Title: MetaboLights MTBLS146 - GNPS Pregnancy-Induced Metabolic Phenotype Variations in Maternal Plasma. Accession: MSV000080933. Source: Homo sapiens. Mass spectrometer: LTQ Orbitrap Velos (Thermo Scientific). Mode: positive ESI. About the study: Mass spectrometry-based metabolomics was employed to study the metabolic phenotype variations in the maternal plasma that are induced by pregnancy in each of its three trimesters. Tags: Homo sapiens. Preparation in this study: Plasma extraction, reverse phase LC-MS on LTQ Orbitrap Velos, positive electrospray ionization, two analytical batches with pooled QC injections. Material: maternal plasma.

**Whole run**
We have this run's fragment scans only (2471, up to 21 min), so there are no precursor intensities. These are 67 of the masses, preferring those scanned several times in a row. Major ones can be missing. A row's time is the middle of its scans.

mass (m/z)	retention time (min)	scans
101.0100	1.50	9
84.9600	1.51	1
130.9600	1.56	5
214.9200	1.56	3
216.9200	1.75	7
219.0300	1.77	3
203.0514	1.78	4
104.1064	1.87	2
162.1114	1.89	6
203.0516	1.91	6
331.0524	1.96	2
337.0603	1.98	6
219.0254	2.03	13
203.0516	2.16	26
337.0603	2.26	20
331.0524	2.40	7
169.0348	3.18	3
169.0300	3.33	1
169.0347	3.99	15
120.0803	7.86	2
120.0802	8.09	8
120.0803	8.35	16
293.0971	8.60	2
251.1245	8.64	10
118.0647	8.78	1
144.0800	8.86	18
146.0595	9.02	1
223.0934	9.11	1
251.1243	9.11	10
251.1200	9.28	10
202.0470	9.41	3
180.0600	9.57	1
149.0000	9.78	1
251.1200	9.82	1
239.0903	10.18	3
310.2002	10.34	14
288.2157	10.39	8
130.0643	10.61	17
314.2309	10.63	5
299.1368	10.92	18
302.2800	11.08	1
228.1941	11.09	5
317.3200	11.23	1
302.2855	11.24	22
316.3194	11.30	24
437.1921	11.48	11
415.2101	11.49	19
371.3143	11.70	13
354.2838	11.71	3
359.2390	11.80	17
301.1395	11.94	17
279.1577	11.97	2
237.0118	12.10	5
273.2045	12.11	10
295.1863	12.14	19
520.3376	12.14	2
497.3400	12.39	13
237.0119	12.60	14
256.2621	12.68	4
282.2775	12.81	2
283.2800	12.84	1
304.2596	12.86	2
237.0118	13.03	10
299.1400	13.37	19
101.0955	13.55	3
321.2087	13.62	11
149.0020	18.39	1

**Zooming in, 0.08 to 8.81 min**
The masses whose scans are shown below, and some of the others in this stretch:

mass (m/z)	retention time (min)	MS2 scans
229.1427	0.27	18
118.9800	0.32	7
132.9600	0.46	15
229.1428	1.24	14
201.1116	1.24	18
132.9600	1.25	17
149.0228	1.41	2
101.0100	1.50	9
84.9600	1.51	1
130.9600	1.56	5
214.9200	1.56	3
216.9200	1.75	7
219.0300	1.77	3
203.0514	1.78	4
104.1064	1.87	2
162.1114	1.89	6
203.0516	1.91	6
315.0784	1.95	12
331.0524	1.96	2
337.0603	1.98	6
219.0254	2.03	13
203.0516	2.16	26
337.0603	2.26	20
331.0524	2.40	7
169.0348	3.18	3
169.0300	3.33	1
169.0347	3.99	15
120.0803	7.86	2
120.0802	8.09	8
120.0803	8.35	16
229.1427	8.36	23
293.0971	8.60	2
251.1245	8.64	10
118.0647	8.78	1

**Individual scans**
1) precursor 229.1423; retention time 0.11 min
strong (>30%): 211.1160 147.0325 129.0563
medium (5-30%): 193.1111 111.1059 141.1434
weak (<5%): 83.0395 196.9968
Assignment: Best ion formula, uncertain: C12H21O4+. This scan alone may not settle the call. Much of the strong signal is not assigned to this ion.

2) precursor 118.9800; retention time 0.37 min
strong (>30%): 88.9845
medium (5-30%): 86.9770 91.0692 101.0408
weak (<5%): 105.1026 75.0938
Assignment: Reads as inorganic or metal-containing ion. This scan alone may not settle the call. (p = 0.78)

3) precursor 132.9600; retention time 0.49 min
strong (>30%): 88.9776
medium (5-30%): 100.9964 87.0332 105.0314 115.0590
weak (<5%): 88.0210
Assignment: Reads as inorganic or metal-containing ion. This scan alone may not settle the call. (p = 0.78)

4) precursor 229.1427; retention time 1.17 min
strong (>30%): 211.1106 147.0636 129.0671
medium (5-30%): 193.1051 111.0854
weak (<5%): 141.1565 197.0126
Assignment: Best ion formula, uncertain: C12H21O4+. This scan alone may not settle the call. Much of the strong signal is not assigned to this ion.

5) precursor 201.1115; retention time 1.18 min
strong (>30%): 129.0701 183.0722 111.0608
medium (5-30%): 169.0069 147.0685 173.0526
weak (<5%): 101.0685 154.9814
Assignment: Best ion formula, uncertain: C10H17O4+. This scan alone may not settle the call. Much of the strong signal is not assigned to this ion.

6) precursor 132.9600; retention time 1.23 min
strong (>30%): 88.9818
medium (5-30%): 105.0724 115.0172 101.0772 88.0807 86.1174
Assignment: Reads as inorganic or metal-containing ion. This scan alone may not settle the call. (p = 0.78)

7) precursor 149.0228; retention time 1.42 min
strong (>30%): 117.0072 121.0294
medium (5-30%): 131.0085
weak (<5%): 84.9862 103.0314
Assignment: Best ion formula, uncertain: C8H5O3+. This scan alone may not settle the call. Much of the strong signal is not assigned to this ion.

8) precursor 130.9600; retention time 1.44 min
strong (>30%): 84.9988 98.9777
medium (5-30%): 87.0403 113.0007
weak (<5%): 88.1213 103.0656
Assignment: Reads as inorganic or metal-containing ion. This scan alone may not settle the call. (p = 0.78)

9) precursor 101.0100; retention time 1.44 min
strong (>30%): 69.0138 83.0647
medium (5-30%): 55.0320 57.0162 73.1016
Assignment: Reads as inorganic or metal-containing ion. This scan alone may not settle the call. (p = 0.78)

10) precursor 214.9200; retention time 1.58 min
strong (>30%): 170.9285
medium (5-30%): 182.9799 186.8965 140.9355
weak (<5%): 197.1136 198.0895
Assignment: Reads as inorganic or metal-containing ion. This scan alone may not settle the call. (p = 0.78)

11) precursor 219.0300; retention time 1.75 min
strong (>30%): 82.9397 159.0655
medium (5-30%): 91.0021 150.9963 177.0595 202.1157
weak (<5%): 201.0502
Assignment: Reads as inorganic or metal-containing ion. This scan alone may not settle the call. (p = 0.78)

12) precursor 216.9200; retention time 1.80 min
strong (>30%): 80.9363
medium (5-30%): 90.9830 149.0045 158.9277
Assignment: Reads as inorganic or metal-containing ion. This scan alone may not settle the call. (p = 0.78)

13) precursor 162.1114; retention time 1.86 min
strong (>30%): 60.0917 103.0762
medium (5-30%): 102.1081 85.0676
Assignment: Best ion formula, uncertain: C7H16NO3+. This scan alone may not settle the call. Much of the strong signal is not assigned to this ion.

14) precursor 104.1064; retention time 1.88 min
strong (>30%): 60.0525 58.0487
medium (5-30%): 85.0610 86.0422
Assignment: Best ion formula, uncertain: C5H14NO+. This scan alone may not settle the call. Much of the strong signal is not assigned to this ion.

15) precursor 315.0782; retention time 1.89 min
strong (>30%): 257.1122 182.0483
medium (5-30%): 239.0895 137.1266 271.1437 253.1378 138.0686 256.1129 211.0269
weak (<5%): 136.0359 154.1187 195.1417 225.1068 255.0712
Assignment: Best ion formula, uncertain: C10H16N2NaO8+. This scan alone may not settle the call. Much of the strong signal is not assigned to this ion.

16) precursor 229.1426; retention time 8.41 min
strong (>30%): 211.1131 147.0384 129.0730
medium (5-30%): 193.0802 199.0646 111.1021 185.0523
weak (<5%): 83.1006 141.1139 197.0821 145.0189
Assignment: Best ion formula, uncertain: C12H21O4+. This scan alone may not settle the call. Much of the strong signal is not assigned to this ion.

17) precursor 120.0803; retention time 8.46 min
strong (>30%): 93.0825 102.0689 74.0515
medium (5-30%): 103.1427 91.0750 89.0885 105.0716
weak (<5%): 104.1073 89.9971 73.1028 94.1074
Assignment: Best ion formula, uncertain: C8H10N+. This scan alone may not settle the call. Much of the strong signal is not assigned to this ion.

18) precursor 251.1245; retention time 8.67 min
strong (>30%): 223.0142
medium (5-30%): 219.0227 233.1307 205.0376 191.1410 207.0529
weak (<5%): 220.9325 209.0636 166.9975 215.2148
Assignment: Best ion formula, uncertain: C12H20NaO4+. Another ion of the same compound would help confirm this. Much of the strong signal is not assigned to this ion.

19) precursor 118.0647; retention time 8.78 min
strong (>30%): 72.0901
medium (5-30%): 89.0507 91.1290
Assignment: Best ion formula, uncertain: C8H8N+. This scan alone may not settle the call. Much of the strong signal is not assigned to this ion.

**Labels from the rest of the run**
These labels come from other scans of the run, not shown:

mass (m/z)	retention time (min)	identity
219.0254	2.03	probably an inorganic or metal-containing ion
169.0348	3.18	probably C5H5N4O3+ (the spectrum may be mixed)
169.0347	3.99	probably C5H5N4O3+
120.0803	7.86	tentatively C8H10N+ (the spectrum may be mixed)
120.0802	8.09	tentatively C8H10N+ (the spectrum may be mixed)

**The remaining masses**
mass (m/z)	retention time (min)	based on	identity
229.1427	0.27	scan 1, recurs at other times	tentatively C12H21O4+ (the spectrum may be mixed) (perhaps background, or a peak's tail)
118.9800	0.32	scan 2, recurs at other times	probably an inorganic or metal-containing ion (perhaps background, or a peak's tail)
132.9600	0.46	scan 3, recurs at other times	probably an inorganic or metal-containing ion (perhaps background, or a peak's tail)
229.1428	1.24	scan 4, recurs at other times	tentatively C12H21O4+ (the spectrum may be mixed) (perhaps background, or a peak's tail)
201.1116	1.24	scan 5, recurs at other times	tentatively C10H17O4+ (the spectrum may be mixed) (perhaps background, or a peak's tail)
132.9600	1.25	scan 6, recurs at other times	probably an inorganic or metal-containing ion (perhaps background, or a peak's tail)
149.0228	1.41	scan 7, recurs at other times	tentatively C8H5O3+ (the spectrum may be mixed) (perhaps background, or a peak's tail)
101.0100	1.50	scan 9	probably an inorganic or metal-containing ion
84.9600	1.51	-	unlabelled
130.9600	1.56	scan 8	probably an inorganic or metal-containing ion
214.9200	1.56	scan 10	probably an inorganic or metal-containing ion
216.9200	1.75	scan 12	probably an inorganic or metal-containing ion
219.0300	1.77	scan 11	probably an inorganic or metal-containing ion
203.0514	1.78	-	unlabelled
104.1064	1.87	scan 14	tentatively C5H14NO+ (the spectrum may be mixed)
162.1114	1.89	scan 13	tentatively C7H16NO3+ (the spectrum may be mixed)
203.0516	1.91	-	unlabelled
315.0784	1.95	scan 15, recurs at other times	tentatively C10H16N2NaO8+ (the spectrum may be mixed) (perhaps background, or a peak's tail)
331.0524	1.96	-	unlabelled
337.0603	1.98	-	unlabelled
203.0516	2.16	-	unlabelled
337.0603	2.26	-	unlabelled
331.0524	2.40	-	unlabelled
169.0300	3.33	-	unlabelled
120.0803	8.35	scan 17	tentatively C8H10N+ (the spectrum may be mixed)
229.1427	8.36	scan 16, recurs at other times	tentatively C12H21O4+ (the spectrum may be mixed) (perhaps background, or a peak's tail)
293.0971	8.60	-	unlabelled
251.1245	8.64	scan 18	tentatively C12H20NaO4+ (the spectrum may be mixed)
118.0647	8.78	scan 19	tentatively C8H8N+ (the spectrum may be mixed)